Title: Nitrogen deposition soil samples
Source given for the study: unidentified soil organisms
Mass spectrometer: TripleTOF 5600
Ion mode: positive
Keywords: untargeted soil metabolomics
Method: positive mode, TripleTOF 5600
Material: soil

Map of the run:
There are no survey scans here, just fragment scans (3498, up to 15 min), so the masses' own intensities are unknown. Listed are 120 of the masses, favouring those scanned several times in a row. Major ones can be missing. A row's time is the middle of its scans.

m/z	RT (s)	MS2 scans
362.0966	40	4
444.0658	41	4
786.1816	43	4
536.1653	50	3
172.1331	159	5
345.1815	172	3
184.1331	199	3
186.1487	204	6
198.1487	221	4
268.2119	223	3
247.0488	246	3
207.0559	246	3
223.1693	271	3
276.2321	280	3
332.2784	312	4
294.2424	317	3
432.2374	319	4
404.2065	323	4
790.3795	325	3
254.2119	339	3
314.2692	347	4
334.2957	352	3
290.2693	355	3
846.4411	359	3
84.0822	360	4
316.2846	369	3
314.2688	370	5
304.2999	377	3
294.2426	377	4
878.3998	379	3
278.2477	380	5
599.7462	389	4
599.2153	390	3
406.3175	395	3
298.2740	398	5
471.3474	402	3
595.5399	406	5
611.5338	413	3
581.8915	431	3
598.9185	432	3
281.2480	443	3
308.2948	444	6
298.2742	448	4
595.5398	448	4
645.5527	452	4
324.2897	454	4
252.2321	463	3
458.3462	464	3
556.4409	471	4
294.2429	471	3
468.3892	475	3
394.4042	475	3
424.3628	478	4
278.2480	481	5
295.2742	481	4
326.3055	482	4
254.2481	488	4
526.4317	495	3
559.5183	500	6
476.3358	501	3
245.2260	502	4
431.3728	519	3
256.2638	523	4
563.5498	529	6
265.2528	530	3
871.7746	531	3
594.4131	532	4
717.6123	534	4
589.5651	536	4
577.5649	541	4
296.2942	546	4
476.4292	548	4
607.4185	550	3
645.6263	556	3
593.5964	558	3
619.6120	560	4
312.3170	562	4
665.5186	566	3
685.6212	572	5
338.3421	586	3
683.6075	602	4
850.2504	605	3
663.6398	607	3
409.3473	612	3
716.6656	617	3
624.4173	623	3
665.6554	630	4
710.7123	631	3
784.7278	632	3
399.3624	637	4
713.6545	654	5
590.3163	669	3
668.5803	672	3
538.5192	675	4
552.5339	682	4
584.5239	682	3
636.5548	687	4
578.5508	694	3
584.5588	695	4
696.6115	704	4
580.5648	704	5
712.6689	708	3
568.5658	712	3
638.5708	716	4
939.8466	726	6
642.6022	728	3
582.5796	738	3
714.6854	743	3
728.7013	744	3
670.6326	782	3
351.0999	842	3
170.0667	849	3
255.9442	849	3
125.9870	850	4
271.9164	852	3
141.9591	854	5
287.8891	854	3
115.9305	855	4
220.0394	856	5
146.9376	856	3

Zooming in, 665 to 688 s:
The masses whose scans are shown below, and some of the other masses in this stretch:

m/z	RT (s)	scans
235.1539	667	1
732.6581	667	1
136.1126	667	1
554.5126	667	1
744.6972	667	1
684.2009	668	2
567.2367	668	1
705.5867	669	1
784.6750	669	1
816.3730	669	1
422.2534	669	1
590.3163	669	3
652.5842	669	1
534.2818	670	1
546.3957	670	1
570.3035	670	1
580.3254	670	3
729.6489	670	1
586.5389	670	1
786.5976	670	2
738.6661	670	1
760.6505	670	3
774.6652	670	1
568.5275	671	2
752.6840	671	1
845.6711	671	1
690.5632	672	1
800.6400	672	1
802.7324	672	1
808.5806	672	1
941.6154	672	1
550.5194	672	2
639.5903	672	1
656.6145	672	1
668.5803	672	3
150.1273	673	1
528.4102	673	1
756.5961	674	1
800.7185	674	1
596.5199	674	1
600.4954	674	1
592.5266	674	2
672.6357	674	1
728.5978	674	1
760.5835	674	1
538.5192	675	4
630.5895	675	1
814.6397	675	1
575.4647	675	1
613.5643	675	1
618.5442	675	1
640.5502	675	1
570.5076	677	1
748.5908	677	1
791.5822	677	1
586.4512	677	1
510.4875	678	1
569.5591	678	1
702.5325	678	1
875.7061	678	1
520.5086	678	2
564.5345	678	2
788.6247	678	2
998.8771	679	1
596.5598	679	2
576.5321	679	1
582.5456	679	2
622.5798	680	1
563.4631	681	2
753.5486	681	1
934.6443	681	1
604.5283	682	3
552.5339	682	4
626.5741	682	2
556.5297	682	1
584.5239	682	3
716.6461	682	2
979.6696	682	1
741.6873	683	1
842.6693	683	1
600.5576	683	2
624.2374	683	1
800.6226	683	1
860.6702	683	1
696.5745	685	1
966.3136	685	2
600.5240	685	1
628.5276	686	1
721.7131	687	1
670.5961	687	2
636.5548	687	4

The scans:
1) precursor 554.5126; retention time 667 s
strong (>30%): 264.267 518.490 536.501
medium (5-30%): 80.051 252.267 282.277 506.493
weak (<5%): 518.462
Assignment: Likely formula C34H67NO4 ([M+H]+, ion C34H68NO4+). Likely class: Organooxygen compounds.
Peaks:
252.267 C17H34N+
264.267 C18H34N+
282.277 C18H36NO+
506.493 C33H64NO2+ (loss of CH4O2)
518.490 C34H64NO2+ (loss of 2 H2O)
536.501 C34H66NO3+ (loss of H2O)

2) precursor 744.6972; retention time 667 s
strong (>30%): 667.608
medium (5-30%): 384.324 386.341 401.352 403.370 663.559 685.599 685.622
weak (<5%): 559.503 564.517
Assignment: Formula candidates: C47H90N3O3+ 0.42. Precursor loses C3H9N to 685.622.

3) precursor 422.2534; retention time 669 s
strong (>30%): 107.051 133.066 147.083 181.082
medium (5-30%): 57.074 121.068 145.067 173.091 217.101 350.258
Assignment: Ion formula probably C23H36NO6+. Another ion of the same compound would help confirm this. Much of the strong signal is not assigned to this ion.

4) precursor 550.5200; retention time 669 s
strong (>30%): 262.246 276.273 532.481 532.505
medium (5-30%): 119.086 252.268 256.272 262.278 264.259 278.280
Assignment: Ion formula probably C35H68NO3+. This scan alone may not settle the call.

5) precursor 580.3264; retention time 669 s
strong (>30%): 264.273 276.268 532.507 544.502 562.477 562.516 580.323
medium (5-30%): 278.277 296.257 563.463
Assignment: Unknown.

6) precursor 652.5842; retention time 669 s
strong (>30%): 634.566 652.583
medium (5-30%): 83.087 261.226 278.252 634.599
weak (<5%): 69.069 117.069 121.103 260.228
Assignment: Ion formula probably C40H78NO5+. This scan alone may not settle the call.

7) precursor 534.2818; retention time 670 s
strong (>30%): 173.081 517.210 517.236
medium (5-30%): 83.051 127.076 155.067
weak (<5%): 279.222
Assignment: Ion formula probably C32H40NO6+. Another ion of the same compound would help confirm this.

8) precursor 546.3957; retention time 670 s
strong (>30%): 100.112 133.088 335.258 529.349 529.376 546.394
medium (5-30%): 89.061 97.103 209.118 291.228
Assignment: Fragments with one fitting formula: 100.112 C6H14N+, 89.061 C4H9O2+. Commonly read as 89.061 (polyethylene glycol unit), though other structures fit.

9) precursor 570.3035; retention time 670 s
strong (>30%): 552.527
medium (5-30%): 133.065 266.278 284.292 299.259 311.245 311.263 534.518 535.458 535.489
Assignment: Ion formula probably C32H44NO8+. Another ion of the same compound would help confirm this. Much of the strong signal is not assigned to this ion.

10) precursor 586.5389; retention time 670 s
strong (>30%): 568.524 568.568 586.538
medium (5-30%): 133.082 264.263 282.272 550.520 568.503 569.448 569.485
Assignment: Likely formula C35H71NO5 ([M+H]+, ion C35H72NO5+).

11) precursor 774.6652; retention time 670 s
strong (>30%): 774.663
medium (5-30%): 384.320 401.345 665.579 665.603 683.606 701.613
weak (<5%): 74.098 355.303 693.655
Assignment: Precursor loses C3H9NO2 to 683.606. Fragments with one fitting formula: 74.098 C4H12N+.

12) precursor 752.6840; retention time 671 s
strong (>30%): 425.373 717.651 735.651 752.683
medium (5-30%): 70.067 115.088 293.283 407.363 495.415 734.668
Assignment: Precursor loses H2O + NH3 to 717.651. Fragments with one fitting formula: 115.088 C5H11N2O+.

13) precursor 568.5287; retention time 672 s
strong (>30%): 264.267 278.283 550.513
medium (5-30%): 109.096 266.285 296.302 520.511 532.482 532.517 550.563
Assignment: Appears at about the same time as scan 10, and the two masses fit one molecule, C35H71NO5, as [M+H]+ there and [M+H-H2O]+ here. That would make the ion C35H70NO4+.

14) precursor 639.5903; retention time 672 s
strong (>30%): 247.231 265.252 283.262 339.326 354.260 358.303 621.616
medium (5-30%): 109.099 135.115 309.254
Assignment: Ion formula probably C40H79O5+.

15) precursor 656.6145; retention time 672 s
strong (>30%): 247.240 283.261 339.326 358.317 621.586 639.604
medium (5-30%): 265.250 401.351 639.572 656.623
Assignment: Ion formula probably C40H82NO5+. This scan alone may not settle the call.
Peaks:
247.240 C18H31+
283.261 C18H35O2+
339.326 C22H43O2+
621.586 C40H77O4+ (loss of H2O + NH3)
656.623 C40H82NO5+ (precursor)

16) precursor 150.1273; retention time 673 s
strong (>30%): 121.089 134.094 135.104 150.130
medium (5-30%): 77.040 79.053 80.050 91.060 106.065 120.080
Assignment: Fragments with one fitting formula: 106.065 C7H8N+, 80.050 C5H6N+.

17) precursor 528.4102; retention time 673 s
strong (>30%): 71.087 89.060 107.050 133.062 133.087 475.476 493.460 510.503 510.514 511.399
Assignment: Ion formula probably C26H58NO9+. This scan alone may not settle the call.

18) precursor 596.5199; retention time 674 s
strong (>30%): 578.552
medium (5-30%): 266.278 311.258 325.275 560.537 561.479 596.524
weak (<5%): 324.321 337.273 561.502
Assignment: Ion formula probably C36H70NO5+. This scan alone may not settle the call. Much of the strong signal is not assigned to this ion.

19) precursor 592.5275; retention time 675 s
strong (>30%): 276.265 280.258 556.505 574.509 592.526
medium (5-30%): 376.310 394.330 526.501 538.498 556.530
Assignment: Ion formula C37H70NO4+; adduct and structure open. This scan alone may not settle the call.

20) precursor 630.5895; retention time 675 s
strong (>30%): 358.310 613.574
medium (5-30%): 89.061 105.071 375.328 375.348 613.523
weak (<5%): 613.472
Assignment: Likely formula C40H72N2O2 ([M+NH4]+, ion C40H76N3O2+).
Peaks:
105.071 C8H9+
358.310 C24H40NO+
375.328 C25H43O2+
Structure candidates for C40H72N2O2 [M+NH4]+, most likely first:
CCCCCCCCCCCCCCCC(=O)NCc1cccc(CNC(=O)CCCCCCCCCCCCCCC)c1 27%
CCCCCCCCCCCCCCCC(=O)NCc1ccc(CNC(=O)CCCCCCCCCCCCCCC)cc1 24%
none of these 49%

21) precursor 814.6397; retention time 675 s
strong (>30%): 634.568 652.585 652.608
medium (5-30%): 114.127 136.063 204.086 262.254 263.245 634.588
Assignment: Precursor loses C6H10O5 to 652.585. Fragments with one fitting formula: 114.127 C7H16N+.

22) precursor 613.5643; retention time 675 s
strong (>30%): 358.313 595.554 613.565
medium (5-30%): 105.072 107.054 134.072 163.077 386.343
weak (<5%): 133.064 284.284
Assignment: Appears at about the same time as scan 20, and the two masses fit one molecule, C40H72N2O2, as [M+NH4]+ there and [M+H]+ here. So this ion is probably C40H73N2O2+.
Peaks:
163.077 C10H11O2+
358.313 C24H40NO+
386.343 C26H44NO+
595.554 C40H71N2O+ (loss of H2O)
613.565 C40H73N2O2+ (precursor)

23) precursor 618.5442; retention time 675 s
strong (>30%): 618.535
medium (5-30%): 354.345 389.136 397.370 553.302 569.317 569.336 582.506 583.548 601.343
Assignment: No annotation.

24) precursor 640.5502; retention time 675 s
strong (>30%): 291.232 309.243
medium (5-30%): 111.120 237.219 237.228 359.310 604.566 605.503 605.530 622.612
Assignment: Ion formula probably C38H74NO6+. This scan alone may not settle the call.
Peaks:
291.232 C19H31O2+
309.243 C19H33O3+

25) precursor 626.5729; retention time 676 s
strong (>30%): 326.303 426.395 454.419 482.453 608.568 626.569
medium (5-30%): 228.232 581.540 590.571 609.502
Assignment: Ion formula probably C38H76NO5+.
Peaks:
228.232 C14H30NO+
326.303 C20H40NO2+
426.395 C26H52NO3+
482.453 C30H60NO3+ (loss of C8H16O2)
626.569 C38H76NO5+ (precursor)

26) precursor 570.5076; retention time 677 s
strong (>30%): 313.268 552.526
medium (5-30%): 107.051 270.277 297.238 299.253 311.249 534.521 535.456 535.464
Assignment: Ion formula probably C34H68NO5+. Much of the strong signal is not assigned to this ion.

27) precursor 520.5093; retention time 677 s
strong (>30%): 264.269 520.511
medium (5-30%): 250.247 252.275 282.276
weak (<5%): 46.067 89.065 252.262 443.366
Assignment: Ion formula C34H66NO2+; adduct and structure open. Likely class: Sphingolipids. This scan alone may not settle the call.
Peaks:
264.269 C18H34N+
520.511 C34H66NO2+ (precursor)

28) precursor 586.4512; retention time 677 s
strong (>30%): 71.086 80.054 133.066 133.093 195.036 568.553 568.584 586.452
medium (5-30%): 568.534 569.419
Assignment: Fragments with one fitting formula: 71.086 C5H11+.

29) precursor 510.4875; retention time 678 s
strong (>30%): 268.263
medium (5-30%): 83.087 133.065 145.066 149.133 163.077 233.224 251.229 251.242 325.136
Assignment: Likely formula C32H63NO3 ([M+H]+, ion C32H64NO3+).
Peaks:
83.087 C6H11+
133.065 C9H9O+
149.133 C11H17+
233.224 C17H29+
268.263 C17H34NO+

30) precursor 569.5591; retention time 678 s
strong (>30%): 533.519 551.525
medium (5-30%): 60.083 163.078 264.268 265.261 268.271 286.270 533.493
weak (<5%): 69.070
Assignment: Ion formula probably C35H73N2O3+. Another ion of the same compound would help confirm this.
Peaks:
69.070 C5H9+
264.268 C18H34N+

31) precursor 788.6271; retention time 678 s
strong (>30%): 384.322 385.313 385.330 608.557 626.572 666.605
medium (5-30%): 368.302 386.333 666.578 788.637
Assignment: A weak lead: HexCer 38:1;O4, C44H85NO10, [M+H]+.
Peaks:
385.313 C26H41O2+
385.330 C23H45O4+
608.557 C38H74NO4+ (loss of C6H12O6)
626.572 C38H76NO5+ (loss of C6H10O5)
666.605 C41H80NO5+ (loss of C3H6O5)

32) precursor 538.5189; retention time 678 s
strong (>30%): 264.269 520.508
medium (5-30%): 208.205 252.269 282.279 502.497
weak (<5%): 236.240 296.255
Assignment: Fragments are those of a ceramide. Mass fits Cer 18:1;O2/16:0, C34H67NO3, as [M+H]+.
Peaks:
208.205 C14H26N+
252.269 C17H34N+
264.269 C18H34N+
282.279 C18H36NO+
502.497 C34H64NO+ (loss of 2 H2O)
520.508 C34H66NO2+ (loss of H2O)

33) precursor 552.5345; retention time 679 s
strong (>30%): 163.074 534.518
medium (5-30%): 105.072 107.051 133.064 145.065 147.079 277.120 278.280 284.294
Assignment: Ion formula C35H70NO3+; adduct and structure open.

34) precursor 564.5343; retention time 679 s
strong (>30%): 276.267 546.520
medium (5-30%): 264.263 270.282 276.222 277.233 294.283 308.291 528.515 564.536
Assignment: Likely formula C36H69NO3 ([M+H]+, ion C36H70NO3+). Likely class: Sphingolipids. This scan alone may not settle the call.
Peaks:
276.267 C19H34N+
528.515 C36H66NO+ (loss of 2 H2O)
546.520 C36H68NO2+ (loss of H2O)
564.536 C36H70NO3+ (precursor)

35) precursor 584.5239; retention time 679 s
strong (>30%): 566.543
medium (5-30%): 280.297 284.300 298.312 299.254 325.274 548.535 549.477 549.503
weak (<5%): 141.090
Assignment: Ion formula C35H70NO5+; adduct and structure open. Much of the strong signal is not assigned to this ion.

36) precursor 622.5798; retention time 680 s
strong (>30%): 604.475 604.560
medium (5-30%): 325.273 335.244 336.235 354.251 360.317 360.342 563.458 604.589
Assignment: Ion formula probably C39H76NO4+.

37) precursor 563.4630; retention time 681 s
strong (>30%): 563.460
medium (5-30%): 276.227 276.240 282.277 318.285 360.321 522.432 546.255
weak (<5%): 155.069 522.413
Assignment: Ion formula C33H64NaO5+; adduct and structure open. Another ion of the same compound would help confirm this.

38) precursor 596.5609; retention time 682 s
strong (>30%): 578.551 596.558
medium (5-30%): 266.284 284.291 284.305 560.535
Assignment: Likely formula C37H73NO4 ([M+H]+, ion C37H74NO4+). Likely class: Sphingolipids.
Peaks:
266.284 C18H36N+
560.535 C37H70NO2+ (loss of 2 H2O)
578.551 C37H72NO3+ (loss of H2O)
596.558 C37H74NO4+ (precursor)

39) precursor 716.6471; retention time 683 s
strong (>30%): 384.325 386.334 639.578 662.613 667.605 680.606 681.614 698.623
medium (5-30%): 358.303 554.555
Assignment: Precursor loses H2O + NH3 to 681.614, 3 H2O to 662.613.

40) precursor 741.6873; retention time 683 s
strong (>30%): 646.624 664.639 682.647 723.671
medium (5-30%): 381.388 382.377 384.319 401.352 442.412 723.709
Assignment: Formula candidates: C48H89N2O3+ 0.66. Top candidate: [M+H]+ of C48H88N2O3. If C48H89N2O3+: fragments: 723.671 C48H87N2O2+, 682.647 C46H84NO2+, 664.639 C46H82NO+, 646.624 C46H80N+, 401.352 C26H45N2O+.

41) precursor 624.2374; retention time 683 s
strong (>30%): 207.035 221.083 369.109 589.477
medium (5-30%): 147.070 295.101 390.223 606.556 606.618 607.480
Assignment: Likely siloxane background ion. This scan alone may not settle the call.

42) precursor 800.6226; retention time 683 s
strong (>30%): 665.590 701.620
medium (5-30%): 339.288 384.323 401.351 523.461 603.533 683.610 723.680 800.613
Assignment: Formula only (level 4): ion C45H86NO10+; adduct uncertain.
Peaks:
339.288 C21H39O3+
603.533 C39H71O4+ (loss of C6H15NO6)

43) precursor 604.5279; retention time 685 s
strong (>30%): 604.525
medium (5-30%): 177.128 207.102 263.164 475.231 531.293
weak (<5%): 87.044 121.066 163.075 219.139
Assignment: Ion formula probably C38H70NO4+.
Peaks:
87.044 C4H7O2+
121.066 C8H9O+
163.075 C10H11O2+
177.128 C12H17O+
207.102 C12H15O3+
219.139 C14H19O2+
263.164 C16H23O3+
604.525 C38H70NO4+ (precursor)

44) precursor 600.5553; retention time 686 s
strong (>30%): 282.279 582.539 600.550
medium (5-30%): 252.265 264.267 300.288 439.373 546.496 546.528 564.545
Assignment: Ion formula C36H74NO5+; adduct and structure open. This scan alone may not settle the call.

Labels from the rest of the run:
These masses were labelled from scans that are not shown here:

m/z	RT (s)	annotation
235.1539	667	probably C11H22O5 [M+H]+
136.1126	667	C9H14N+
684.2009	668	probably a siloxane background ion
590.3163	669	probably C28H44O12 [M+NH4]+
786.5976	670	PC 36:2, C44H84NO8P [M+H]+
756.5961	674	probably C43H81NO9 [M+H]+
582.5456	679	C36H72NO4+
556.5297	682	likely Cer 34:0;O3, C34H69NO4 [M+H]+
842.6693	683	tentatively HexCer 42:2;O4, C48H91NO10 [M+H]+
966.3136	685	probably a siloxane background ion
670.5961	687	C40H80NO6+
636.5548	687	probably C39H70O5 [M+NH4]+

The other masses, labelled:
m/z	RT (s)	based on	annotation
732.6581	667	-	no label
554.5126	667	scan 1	probably C34H67NO4 [M+H]+
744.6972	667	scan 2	no label
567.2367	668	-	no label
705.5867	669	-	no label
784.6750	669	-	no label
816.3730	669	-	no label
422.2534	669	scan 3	tentatively C23H36NO6+ (the spectrum may be mixed)
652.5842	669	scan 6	tentatively C40H78NO5+
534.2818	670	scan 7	tentatively C32H40NO6+
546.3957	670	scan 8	no label
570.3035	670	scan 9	tentatively C32H44NO8+ (the spectrum may be mixed)
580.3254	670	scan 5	no label
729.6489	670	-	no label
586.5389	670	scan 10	probably C35H71NO5 [M+H]+
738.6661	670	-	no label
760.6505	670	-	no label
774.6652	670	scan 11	no label
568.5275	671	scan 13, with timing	probably [M+H-H2O]+ of the molecule that gives 586.5389 (C35H71NO5)
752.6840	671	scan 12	no label
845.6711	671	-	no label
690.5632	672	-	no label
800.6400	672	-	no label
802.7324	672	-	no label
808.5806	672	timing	probably [M+Na]+ of the molecule that gives 786.5976 (PC 36:2)
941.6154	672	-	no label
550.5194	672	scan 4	tentatively C35H68NO3+
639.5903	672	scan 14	tentatively C40H79O5+
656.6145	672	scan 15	tentatively C40H82NO5+
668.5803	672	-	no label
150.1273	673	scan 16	no label
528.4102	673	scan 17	tentatively C26H58NO9+
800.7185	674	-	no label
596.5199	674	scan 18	tentatively C36H70NO5+ (the spectrum may be mixed)
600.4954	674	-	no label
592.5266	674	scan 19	probably C37H70NO4+
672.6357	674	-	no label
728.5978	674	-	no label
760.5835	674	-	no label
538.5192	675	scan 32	Cer 18:1;O2/16:0, C34H67NO3 [M+H]+
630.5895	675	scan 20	probably C40H72N2O2 [M+NH4]+
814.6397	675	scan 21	no label
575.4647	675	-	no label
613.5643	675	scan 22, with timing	probably [M+H]+ of the molecule that gives 630.5895 (C40H72N2O2)
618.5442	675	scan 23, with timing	probably [M+Na]+ of the molecule that gives 596.5598 (C37H73NO4)
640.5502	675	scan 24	tentatively C38H74NO6+
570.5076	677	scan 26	tentatively C34H68NO5+ (the spectrum may be mixed)
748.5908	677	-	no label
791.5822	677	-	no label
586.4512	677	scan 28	no label
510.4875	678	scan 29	probably C32H63NO3 [M+H]+
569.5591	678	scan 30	tentatively C35H73N2O3+
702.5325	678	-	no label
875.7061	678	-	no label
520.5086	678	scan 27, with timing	probably [M+H-H2O]+ of the molecule that gives 538.5192 (Cer 18:1;O2/16:0)
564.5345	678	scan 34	probably C36H69NO3 [M+H]+
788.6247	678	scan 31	tentatively HexCer 38:1;O4, C44H85NO10 [M+H]+
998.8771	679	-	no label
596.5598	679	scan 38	probably C37H73NO4 [M+H]+
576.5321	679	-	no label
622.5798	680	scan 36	tentatively C39H76NO4+
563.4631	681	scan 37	probably C33H64NaO5+
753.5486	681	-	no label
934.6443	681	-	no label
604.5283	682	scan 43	tentatively C38H70NO4+
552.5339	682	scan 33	probably C35H70NO3+
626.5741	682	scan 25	tentatively C38H76NO5+
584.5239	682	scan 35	probably C35H70NO5+ (the spectrum may be mixed)
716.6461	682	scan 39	no label
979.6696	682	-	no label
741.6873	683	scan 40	no label
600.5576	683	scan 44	probably C36H74NO5+
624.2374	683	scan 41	probably a siloxane background ion
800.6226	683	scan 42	C45H86NO10+
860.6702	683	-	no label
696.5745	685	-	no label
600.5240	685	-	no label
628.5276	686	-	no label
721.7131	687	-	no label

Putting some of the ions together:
- At 670 s, 2 masses probably come from one molecule, C35H71NO5: 586.5389 [M+H]+ and 568.5275 [M+H-H2O]+.
- At 670 s, 2 masses probably come from one molecule, PC 36:2 (C44H84NO8P): 786.5976 [M+H]+ and 808.5806 [M+Na]+.
- At 675 s, 2 masses probably come from one molecule, Cer 18:1;O2/16:0 (C34H67NO3): 538.5192 [M+H]+ and 520.5086 [M+H-H2O]+.
- At 675 s, 2 masses probably come from one molecule, C40H72N2O2: 630.5895 [M+NH4]+ and 613.5643 [M+H]+.
- At 679 s, 2 masses probably come from one molecule, C37H73NO4: 596.5598 [M+H]+ and 618.5442 [M+Na]+.